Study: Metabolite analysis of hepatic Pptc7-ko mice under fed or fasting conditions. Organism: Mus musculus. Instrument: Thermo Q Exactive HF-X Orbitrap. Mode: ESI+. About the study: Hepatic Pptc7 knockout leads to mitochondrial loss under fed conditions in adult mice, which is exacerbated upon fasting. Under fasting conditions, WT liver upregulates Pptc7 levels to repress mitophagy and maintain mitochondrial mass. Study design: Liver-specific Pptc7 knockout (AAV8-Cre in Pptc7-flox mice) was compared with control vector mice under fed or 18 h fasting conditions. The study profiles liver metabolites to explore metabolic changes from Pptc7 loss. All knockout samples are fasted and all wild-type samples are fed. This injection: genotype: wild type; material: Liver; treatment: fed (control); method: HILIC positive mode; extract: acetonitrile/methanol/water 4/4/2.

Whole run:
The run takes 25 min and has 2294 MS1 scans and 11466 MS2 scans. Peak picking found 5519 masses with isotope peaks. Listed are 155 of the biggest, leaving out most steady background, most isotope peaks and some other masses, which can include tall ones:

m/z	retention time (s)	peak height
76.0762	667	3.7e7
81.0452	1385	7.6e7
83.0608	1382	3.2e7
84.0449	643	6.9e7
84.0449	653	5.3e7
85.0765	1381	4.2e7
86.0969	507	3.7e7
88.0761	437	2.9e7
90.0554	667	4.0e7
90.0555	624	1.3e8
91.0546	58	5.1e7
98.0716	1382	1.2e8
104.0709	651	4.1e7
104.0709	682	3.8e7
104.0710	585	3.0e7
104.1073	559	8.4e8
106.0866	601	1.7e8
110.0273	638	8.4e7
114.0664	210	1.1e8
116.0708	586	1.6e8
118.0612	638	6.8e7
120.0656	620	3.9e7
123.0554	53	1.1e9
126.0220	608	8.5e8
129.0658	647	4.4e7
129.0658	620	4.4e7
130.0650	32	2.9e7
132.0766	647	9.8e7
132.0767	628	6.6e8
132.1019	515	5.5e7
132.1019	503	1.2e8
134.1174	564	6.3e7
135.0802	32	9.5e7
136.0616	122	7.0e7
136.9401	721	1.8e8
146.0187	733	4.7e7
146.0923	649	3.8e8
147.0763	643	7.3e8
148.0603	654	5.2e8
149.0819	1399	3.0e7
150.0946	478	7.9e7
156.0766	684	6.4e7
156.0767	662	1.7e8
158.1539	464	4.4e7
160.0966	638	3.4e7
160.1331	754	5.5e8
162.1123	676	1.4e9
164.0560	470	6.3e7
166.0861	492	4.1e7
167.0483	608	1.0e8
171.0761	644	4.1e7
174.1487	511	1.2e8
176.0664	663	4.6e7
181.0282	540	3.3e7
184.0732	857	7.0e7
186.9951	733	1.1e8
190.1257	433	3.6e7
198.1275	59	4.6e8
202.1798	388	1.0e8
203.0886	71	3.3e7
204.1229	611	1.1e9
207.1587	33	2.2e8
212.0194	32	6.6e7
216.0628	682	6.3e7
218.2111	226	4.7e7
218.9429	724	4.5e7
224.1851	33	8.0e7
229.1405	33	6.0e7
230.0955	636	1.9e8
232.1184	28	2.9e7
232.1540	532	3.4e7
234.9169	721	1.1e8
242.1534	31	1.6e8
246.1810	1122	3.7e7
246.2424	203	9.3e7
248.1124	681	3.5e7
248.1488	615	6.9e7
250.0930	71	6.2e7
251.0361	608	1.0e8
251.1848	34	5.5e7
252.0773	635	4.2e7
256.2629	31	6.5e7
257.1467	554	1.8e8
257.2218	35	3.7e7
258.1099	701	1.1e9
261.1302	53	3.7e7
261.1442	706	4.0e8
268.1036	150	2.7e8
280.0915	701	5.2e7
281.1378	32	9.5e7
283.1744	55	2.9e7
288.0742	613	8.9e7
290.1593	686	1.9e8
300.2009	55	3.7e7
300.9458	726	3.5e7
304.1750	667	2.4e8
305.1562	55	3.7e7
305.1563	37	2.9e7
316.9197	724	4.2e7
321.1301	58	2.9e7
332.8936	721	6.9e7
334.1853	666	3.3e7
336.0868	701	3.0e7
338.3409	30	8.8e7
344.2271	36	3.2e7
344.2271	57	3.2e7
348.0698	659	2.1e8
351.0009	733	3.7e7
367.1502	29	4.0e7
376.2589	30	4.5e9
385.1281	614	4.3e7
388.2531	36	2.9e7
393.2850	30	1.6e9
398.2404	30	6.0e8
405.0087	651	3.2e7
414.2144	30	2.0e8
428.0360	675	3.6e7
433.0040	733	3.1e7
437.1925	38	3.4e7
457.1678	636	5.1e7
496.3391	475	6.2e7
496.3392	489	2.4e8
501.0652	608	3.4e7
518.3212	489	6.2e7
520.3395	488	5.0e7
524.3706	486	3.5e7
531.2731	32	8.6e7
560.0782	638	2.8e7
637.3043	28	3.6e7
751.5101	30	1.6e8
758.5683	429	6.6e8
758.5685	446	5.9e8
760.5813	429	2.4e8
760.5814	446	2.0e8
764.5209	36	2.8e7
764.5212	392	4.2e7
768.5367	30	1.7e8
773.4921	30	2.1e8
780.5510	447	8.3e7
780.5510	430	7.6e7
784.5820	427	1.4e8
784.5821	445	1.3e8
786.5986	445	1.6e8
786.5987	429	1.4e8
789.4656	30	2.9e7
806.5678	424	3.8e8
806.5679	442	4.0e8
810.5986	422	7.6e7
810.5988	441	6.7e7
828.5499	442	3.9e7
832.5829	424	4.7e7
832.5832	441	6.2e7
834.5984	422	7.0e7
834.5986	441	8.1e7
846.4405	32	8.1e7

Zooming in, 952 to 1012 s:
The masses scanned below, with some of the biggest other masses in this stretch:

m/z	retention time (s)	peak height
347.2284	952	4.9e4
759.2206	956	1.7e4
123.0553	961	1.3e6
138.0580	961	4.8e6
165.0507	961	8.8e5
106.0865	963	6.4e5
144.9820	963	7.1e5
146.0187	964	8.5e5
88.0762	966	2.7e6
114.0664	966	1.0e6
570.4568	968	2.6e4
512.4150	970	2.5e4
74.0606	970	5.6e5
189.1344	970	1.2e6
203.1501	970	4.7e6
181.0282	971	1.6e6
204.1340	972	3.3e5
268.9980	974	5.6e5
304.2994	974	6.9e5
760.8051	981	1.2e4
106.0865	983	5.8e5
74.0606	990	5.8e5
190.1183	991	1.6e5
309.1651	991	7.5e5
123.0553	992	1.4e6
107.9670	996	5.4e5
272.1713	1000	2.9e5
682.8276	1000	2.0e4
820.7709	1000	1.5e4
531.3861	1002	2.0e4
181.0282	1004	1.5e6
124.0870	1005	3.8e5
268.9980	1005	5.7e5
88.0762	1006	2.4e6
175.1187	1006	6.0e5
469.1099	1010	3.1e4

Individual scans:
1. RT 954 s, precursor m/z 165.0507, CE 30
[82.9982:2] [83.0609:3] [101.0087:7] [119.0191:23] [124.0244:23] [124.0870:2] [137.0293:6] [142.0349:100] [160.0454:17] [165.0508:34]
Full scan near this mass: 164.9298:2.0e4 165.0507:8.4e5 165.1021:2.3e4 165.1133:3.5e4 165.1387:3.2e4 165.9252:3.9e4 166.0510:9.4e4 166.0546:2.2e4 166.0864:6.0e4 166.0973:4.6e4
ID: Reads as magnesium adduct ion (MgC6H9N2O2+). Confidence 0.94.

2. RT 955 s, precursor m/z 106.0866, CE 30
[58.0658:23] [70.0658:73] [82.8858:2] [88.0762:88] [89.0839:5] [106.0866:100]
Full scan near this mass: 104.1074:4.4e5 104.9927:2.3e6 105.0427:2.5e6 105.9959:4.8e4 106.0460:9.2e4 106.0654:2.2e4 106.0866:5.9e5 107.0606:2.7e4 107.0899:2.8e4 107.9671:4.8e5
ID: [M+H]+ of C4H11NO2; best candidate, uncertain: Diethanolamine, OCCNCCO. Confidence 0.62.
Possible structures for C4H11NO2 [M+H]+ (probability):
62% Diethanolamine, OCCNCCO
38% something else
Peak formulas, by exact mass:
58.0658 = C3H8N+ loss of CH4O2
70.0658 = C4H8N+ loss of 2 H2O
88.0762 = C4H10NO+ loss of H2O
106.0866 = C4H12NO2+ precursor

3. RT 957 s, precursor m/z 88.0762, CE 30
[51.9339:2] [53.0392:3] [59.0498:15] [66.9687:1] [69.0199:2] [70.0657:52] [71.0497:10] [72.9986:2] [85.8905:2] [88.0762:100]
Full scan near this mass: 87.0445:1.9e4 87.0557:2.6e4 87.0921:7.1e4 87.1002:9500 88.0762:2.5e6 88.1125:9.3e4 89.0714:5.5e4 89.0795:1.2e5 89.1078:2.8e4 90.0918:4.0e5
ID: C4H10NO+; most likely C4H9NO as [M+H]+. No structure assigned. Confidence 0.86.
Possible structures for C4H9NO [M+H]+ (probability):
12% 3-aminobut-3-en-2-ol, C=C(N)C(C)O
4% 1-aminobut-3-en-1-ol, C=CCC(N)O
4% 2-methylazetidin-2-ol, CC1(O)CCN1
80% something else
Peak formulas, by exact mass:
53.0392 = C4H5+ loss of H2O + NH3
59.0498 = C3H7O+ loss of CH3N
70.0657 = C4H8N+ loss of H2O
71.0497 = C4H7O+ loss of NH3
88.0762 = C4H10NO+ precursor

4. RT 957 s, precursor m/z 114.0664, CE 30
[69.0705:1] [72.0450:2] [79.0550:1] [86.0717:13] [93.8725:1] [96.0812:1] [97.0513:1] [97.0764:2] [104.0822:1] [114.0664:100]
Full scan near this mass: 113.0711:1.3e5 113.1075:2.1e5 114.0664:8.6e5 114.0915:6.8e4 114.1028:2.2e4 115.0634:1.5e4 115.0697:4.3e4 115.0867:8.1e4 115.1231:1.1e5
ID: Tentatively Creatinine, CN1CC(=O)NC1=N or a related isomer (C4H7N3O, [M+H]+). Confidence 0.54.
Possible structures (probability):
38% Creatinine, CN1CC(=O)NC1=N as [M+H]+
7% Creatine, CN(CC(=O)O)C(=N)N as [M+H-H2O]+
55% something else
Peak formulas, by exact mass:
72.0450 = C3H6NO+ loss of CH2N2
86.0717 = C3H8N3+ loss of CO
114.0664 = C4H8N3O+ precursor

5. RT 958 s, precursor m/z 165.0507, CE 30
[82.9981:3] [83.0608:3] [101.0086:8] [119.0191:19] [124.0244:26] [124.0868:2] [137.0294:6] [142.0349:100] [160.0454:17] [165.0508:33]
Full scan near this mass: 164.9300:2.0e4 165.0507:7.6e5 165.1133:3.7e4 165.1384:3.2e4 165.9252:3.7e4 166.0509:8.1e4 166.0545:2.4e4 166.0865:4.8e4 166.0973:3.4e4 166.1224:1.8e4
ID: Reads as magnesium adduct ion (MgC6H9N2O2+). Confidence 0.94.

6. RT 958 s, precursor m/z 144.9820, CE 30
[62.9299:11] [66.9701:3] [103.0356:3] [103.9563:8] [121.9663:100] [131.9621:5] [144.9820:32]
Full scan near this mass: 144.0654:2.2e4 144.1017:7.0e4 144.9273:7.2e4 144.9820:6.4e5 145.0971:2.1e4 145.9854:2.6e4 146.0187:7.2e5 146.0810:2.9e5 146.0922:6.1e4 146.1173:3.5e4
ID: Reads as inorganic or metal-containing ion. Confidence 0.80.

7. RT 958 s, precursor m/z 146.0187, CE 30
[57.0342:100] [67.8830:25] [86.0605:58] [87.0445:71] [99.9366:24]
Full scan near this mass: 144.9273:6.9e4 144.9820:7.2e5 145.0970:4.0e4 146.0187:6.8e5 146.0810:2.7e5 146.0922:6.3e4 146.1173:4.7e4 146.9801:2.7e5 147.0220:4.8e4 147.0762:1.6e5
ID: Not annotated.

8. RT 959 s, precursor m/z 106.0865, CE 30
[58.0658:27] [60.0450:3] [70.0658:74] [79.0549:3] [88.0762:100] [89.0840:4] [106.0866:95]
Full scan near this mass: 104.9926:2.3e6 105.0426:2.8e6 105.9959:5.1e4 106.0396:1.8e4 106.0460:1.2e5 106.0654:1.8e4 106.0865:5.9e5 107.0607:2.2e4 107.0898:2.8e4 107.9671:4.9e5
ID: [M+H]+ of C4H11NO2; best candidate, uncertain: Diethanolamine, OCCNCCO. Confidence 0.62.
Possible structures for C4H11NO2 [M+H]+ (probability):
62% Diethanolamine, OCCNCCO
38% something else
Peak formulas, by exact mass:
58.0658 = C3H8N+ loss of CH4O2
70.0658 = C4H8N+ loss of 2 H2O
88.0762 = C4H10NO+ loss of H2O
106.0866 = C4H12NO2+ precursor

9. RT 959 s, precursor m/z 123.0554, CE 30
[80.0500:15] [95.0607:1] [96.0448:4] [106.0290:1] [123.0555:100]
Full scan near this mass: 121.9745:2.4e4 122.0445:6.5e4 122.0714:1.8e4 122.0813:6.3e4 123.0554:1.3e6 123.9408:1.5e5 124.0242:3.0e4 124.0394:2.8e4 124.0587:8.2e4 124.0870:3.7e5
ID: [M+H]+ of C6H6N2O, probably Nicotinamide, NC(=O)c1cccnc1. Confidence 0.73.
Possible structures for C6H6N2O [M+H]+ (probability):
73% Nicotinamide, NC(=O)c1cccnc1
27% something else
Peak formulas, by exact mass:
80.0500 = C5H6N+ loss of HNCO
96.0448 = C5H6NO+ loss of HCN
106.0290 = C6H4NO+ loss of NH3
123.0555 = C6H7N2O+ precursor

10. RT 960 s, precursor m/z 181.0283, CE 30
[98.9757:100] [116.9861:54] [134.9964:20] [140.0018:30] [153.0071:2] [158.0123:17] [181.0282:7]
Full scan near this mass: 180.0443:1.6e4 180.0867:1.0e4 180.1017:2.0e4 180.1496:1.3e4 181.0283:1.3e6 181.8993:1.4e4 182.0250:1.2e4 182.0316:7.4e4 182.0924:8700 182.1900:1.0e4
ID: Reads as calcium adduct ion (CaC6H9N2O2+). Confidence 0.89.

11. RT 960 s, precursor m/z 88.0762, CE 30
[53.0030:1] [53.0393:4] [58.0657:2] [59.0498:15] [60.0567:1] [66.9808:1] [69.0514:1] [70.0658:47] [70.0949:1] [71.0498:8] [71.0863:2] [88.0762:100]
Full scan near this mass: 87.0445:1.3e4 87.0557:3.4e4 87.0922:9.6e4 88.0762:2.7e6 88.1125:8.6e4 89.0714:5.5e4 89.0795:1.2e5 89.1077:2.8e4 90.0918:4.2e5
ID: C4H10NO+; most likely C4H9NO as [M+H]+. No structure assigned. Confidence 0.86.
Possible structures for C4H9NO [M+H]+ (probability):
12% 3-aminobut-3-en-2-ol, C=C(N)C(C)O
4% 1-aminobut-3-en-1-ol, C=CCC(N)O
4% 2-methylazetidin-2-ol, CC1(O)CCN1
80% something else
Peak formulas, by exact mass:
53.0393 = C4H5+ loss of H2O + NH3
58.0657 = C3H8N+ loss of CH2O
59.0498 = C3H7O+ loss of CH3N
70.0658 = C4H8N+ loss of H2O
71.0498 = C4H7O+ loss of NH3
88.0762 = C4H10NO+ precursor

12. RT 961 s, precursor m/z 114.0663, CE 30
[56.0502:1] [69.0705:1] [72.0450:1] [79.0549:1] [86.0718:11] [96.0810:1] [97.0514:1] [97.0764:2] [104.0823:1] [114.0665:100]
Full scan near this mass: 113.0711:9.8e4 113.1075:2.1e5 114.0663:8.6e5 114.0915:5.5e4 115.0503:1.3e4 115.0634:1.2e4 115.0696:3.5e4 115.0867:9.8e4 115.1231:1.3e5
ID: Tentatively Creatinine, CN1CC(=O)NC1=N or a related isomer (C4H7N3O, [M+H]+). Confidence 0.53.
Possible structures (probability):
38% Creatinine, CN1CC(=O)NC1=N as [M+H]+
7% Creatine, CN(CC(=O)O)C(=N)N as [M+H-H2O]+
55% something else
Peak formulas, by exact mass:
56.0502 = C3H6N+ loss of CH2N2O
72.0450 = C3H6NO+ loss of CH2N2
86.0718 = C3H8N3+ loss of CO
114.0665 = C4H8N3O+ precursor

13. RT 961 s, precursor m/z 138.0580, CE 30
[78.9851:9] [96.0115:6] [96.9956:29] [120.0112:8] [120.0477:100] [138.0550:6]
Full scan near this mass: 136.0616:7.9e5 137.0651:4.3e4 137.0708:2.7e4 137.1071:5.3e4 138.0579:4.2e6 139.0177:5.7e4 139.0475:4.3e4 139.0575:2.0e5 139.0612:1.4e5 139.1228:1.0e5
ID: Tentative formulas, best first: C4H12NO2S+ 0.82. The first would be C4H11NO2S as [M+H]+. If C4H12NO2S+: fragment formulas: 120.0477 C4H10NOS+, 96.0115 CH6NO2S+, 78.9851 CH3O2S+. Losses from the precursor: H2O to 120.0477.

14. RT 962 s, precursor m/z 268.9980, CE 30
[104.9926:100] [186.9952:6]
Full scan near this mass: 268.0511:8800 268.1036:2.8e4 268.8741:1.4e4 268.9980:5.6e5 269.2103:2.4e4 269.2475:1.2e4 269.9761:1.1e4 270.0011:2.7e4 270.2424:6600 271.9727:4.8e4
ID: Reads as salt cluster ion (C6H9O6Na4+). Confidence 0.97.

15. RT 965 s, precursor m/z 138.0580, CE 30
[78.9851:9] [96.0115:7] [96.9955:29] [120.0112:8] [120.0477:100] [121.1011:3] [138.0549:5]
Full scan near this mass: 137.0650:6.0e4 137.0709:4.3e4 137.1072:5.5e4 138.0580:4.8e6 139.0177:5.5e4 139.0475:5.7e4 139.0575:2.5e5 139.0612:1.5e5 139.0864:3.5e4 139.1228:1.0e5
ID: Tentative formulas, best first: C4H12NO2S+ 0.80. The first would be C4H11NO2S as [M+H]+. If C4H12NO2S+: assigned ions: 120.0477 C4H10NOS+, 96.0115 CH6NO2S+, 78.9851 CH3O2S+. Losses from the precursor: H2O to 120.0477.

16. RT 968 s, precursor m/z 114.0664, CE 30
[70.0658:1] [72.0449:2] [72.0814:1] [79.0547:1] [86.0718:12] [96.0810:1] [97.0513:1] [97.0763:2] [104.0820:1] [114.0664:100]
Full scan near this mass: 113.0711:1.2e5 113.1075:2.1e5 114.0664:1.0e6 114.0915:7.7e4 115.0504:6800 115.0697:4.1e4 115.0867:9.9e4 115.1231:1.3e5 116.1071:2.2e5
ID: Tentatively Creatinine, CN1CC(=O)NC1=N or a related isomer (C4H7N3O, [M+H]+). Confidence 0.54.
Possible structures (probability):
38% Creatinine, CN1CC(=O)NC1=N as [M+H]+
7% Creatine, CN(CC(=O)O)C(=N)N as [M+H-H2O]+
55% something else
Peak formulas, by exact mass:
72.0449 = C3H6NO+ loss of CH2N2
86.0718 = C3H8N3+ loss of CO
114.0664 = C4H8N3O+ precursor

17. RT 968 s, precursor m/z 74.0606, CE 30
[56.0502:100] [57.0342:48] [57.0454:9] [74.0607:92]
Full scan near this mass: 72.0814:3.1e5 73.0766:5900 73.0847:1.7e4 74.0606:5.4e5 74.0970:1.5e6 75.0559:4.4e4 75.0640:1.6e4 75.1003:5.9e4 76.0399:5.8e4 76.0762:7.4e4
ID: Best ion formula, uncertain: C3H8NO+. Confidence 0.83. The spectrum may be mixed.
Possible structures for C3H7NO [M+H]+ (probability):
9% 2-aminoprop-2-en-1-ol, C=C(N)CO
8% N-Methylacetamide, CNC(C)=O
7% Propanamide, CCC(N)=O
6% Aminoacetone, CC(=O)CN
6% 3-aminoprop-2-en-1-ol, NC=CCO
64% something else
Peak formulas, by exact mass:
56.0502 = C3H6N+ loss of H2O
57.0342 = C3H5O+ loss of NH3
74.0607 = C3H8NO+ precursor

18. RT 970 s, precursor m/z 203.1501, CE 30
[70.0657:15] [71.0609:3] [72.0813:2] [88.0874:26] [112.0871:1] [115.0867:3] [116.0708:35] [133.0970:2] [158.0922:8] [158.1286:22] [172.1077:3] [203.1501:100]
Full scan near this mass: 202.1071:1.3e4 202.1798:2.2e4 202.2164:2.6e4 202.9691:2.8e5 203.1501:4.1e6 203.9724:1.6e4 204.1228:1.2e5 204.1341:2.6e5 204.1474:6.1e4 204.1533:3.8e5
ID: [M+H]+ of C8H18N4O2; best candidate, uncertain: Symmetric dimethylarginine, CN=C(NC)NCCCC(N)C(=O)O. Confidence 0.53.
Possible structures for C8H18N4O2 [M+H]+ (probability):
53% Symmetric dimethylarginine, CN=C(NC)NCCCC(N)C(=O)O
12% N,N-dimethylarginine, [H]N=C(NCCCC(N)C(=O)O)N(C)C
35% something else
Peak formulas, by exact mass:
70.0657 = C4H8N+ loss of C4H11N3O2
71.0609 = C3H7N2+ loss of C5H12N2O2
72.0813 = C4H10N+ loss of C4H9N3O2
88.0874 = C3H10N3+ loss of C5H9NO2
115.0867 = C5H11N2O+ loss of C3H8N2O
116.0708 = C5H10NO2+ loss of C3H9N3
133.0970 = C5H13N2O2+ loss of C3H6N2
158.0922 = C6H12N3O2+ loss of C2H7N
158.1286 = C7H16N3O+ loss of CH3NO
172.1077 = C7H14N3O2+ loss of CH5N
203.1501 = C8H19N4O2+ precursor

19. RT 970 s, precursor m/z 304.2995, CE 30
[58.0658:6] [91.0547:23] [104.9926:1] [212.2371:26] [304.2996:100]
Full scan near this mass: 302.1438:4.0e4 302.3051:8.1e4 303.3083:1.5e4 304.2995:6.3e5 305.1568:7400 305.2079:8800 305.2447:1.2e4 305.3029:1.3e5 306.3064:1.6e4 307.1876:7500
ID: Tentatively Benzododecinium, CCCCCCCCCCCC[N+](C)(C)Cc1ccccc1 or a related isomer (C21H38N, [M]+). Confidence 0.53.
Peak formulas, by exact mass:
58.0658 = C3H8N+
91.0547 = C7H7+
212.2371 = C14H30N+ loss of C7H8
304.2996 = C21H38N+ precursor

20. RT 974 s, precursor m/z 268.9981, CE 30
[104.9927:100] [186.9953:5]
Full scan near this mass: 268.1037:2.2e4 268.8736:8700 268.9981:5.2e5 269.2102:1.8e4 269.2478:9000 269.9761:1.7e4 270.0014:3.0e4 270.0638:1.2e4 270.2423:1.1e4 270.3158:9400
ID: Reads as salt cluster ion (C6H9O6Na4+). This scan alone may not settle the call. Confidence 0.95.

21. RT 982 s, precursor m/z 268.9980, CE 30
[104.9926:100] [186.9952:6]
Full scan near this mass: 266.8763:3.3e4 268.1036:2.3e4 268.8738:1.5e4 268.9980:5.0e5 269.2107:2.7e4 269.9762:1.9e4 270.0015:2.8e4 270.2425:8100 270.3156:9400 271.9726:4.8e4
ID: Reads as salt cluster ion (C6H9O6Na4+). Confidence 0.97.

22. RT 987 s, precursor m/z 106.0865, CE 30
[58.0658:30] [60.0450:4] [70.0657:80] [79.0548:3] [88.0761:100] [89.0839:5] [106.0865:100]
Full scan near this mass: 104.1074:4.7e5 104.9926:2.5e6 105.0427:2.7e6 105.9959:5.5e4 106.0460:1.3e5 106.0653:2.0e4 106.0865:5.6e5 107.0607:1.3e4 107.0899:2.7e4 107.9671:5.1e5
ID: [M+H]+ of C4H11NO2; best candidate, uncertain: Diethanolamine, OCCNCCO. Confidence 0.62.
Possible structures for C4H11NO2 [M+H]+ (probability):
62% Diethanolamine, OCCNCCO
38% something else
Peak formulas, by exact mass:
58.0658 = C3H8N+ loss of CH4O2
60.0450 = C2H6NO+ loss of C2H6O
70.0657 = C4H8N+ loss of 2 H2O
88.0761 = C4H10NO+ loss of H2O
106.0865 = C4H12NO2+ precursor

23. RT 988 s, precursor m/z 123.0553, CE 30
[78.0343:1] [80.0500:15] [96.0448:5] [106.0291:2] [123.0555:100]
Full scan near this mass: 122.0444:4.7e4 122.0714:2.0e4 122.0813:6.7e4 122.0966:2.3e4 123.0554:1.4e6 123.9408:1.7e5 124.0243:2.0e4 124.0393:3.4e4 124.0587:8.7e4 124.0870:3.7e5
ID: [M+H]+ of C6H6N2O; best candidate, uncertain: Nicotinamide, NC(=O)c1cccnc1. Confidence 0.65. Likely class: Pyridines and derivatives.
Possible structures for C6H6N2O [M+H]+ (probability):
65% Nicotinamide, NC(=O)c1cccnc1
35% something else
Peak formulas, by exact mass:
78.0343 = C5H4N+ loss of CH3NO
80.0500 = C5H6N+ loss of HNCO
96.0448 = C5H6NO+ loss of HCN
106.0291 = C6H4NO+ loss of NH3
123.0555 = C6H7N2O+ precursor

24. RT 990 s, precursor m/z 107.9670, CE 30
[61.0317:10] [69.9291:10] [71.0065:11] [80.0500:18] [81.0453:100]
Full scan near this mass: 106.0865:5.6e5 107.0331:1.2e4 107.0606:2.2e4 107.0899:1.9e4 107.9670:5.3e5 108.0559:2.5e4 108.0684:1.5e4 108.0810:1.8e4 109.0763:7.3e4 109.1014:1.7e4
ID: No confident match or formula.

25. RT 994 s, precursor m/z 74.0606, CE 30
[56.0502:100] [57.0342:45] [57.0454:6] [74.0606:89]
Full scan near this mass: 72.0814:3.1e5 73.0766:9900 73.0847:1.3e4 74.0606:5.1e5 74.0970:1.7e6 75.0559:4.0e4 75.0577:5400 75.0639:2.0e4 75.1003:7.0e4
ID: Best ion formula, uncertain: C3H8NO+. Confidence 0.83. The spectrum may be mixed.
Possible structures for C3H7NO [M+H]+ (probability):
9% 2-aminoprop-2-en-1-ol, C=C(N)CO
8% N-Methylacetamide, CNC(C)=O
7% Propanamide, CCC(N)=O
6% Aminoacetone, CC(=O)CN
6% 3-aminoprop-2-en-1-ol, NC=CCO
64% something else
Peak formulas, by exact mass:
56.0502 = C3H6N+ loss of H2O
57.0342 = C3H5O+ loss of NH3
74.0606 = C3H8NO+ precursor

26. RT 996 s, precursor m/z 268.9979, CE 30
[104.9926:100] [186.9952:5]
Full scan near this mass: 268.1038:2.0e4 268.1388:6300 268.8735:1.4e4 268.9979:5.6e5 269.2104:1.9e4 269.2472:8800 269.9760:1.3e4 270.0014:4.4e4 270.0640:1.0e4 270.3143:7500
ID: Reads as salt cluster ion (C6H9O6Na4+). Confidence 0.97.

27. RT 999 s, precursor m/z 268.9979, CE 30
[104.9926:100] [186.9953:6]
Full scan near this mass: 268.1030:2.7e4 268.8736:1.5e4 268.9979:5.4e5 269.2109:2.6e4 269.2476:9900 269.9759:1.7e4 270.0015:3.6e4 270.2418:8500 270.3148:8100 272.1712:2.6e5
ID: Reads as salt cluster ion (C6H9O6Na4+). Confidence 0.97.

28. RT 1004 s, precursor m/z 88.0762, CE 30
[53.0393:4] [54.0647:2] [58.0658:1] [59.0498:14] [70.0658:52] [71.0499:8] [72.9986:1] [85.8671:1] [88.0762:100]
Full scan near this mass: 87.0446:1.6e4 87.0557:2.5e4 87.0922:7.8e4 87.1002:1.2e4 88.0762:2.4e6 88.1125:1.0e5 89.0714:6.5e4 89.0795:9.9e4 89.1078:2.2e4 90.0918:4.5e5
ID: C4H10NO+; most likely C4H9NO as [M+H]+. No structure assigned. Confidence 0.87.
Possible structures for C4H9NO [M+H]+ (probability):
12% 3-aminobut-3-en-2-ol, C=C(N)C(C)O
4% 1-aminobut-3-en-1-ol, C=CCC(N)O
4% 2-methylazetidin-2-ol, CC1(O)CCN1
80% something else
Peak formulas, by exact mass:
53.0393 = C4H5+ loss of H2O + NH3
59.0498 = C3H7O+ loss of CH3N
70.0658 = C4H8N+ loss of H2O
71.0499 = C4H7O+ loss of NH3
88.0762 = C4H10NO+ precursor

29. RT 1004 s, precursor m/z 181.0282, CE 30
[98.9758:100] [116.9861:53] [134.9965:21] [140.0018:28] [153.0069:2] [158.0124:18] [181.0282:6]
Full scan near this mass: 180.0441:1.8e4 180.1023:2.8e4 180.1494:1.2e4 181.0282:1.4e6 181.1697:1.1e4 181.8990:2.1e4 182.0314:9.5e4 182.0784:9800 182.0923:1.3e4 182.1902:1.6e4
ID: Reads as calcium adduct ion (CaC6H9N2O2+). Confidence 0.89.

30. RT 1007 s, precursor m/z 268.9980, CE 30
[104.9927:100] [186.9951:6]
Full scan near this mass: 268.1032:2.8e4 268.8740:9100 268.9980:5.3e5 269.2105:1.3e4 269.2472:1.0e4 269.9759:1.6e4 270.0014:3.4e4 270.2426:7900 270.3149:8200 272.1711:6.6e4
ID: Reads as salt cluster ion (C6H9O6Na4+). Confidence 0.97.

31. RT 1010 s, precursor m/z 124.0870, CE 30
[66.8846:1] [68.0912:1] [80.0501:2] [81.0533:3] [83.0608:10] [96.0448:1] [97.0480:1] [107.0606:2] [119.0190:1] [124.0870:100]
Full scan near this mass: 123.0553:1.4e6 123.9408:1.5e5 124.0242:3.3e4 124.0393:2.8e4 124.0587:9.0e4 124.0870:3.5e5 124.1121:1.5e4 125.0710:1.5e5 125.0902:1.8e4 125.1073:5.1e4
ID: Best ion formula, uncertain: C6H10N3+. Confidence 0.85. The spectrum may be mixed.
Peak formulas, by exact mass:
80.0501 = C5H6N+ loss of CH4N2
83.0608 = C4H7N2+ loss of C2H3N
107.0606 = C6H7N2+ loss of NH3
124.0870 = C6H10N3+ precursor

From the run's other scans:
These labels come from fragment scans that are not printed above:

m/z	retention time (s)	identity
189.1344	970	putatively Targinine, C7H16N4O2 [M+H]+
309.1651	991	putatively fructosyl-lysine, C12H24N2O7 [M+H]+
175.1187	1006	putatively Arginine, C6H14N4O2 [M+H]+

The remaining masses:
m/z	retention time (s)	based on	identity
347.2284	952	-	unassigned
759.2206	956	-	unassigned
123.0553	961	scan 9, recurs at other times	likely Nicotinamide, C6H6N2O [M+H]+ (perhaps background, or a peak's tail)
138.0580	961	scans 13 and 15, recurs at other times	unassigned (perhaps background, or a peak's tail)
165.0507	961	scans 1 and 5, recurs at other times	probably a magnesium adduct ion (perhaps background, or a peak's tail)
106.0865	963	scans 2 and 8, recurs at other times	tentatively Diethanolamine, C4H11NO2 [M+H]+, usually a lab contaminant (perhaps background, or a peak's tail)
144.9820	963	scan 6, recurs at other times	probably an inorganic or metal-containing ion (perhaps background, or a peak's tail)
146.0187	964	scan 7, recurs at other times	unassigned (perhaps background, or a peak's tail)
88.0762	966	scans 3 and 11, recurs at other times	probably C4H9NO [M+H]+ (perhaps background, or a peak's tail)
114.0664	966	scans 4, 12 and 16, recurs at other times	tentatively Creatinine or an isomer, C4H7N3O [M+H]+ (perhaps background, or a peak's tail)
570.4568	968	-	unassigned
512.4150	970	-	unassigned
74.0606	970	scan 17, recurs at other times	tentatively C3H8NO+ (the spectrum may be mixed) (perhaps background, or a peak's tail)
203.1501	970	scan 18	tentatively Symmetric dimethylarginine, C8H18N4O2 [M+H]+
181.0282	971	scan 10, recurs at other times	probably a calcium adduct ion (perhaps background, or a peak's tail)
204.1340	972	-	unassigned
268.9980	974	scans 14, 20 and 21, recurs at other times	probably a salt cluster ion (perhaps background, or a peak's tail)
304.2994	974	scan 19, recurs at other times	tentatively Benzododecinium or an isomer, C21H38N [M]+, usually a lab contaminant (perhaps background, or a peak's tail)
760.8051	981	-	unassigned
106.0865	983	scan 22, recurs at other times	tentatively Diethanolamine, C4H11NO2 [M+H]+, usually a lab contaminant (perhaps background, or a peak's tail)
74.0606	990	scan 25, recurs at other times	tentatively C3H8NO+ (the spectrum may be mixed) (perhaps background, or a peak's tail)
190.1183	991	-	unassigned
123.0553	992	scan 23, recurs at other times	tentatively Nicotinamide, C6H6N2O [M+H]+ (perhaps background, or a peak's tail)
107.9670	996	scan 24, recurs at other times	unassigned (perhaps background, or a peak's tail)
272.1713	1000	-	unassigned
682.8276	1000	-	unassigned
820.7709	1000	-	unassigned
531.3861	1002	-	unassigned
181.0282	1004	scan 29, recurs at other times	probably a calcium adduct ion (perhaps background, or a peak's tail)
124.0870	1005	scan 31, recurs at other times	tentatively C6H10N3+ (the spectrum may be mixed) (perhaps background, or a peak's tail)
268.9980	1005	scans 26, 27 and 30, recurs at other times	probably a salt cluster ion (perhaps background, or a peak's tail)
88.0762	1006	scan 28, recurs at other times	probably C4H9NO [M+H]+ (perhaps background, or a peak's tail)
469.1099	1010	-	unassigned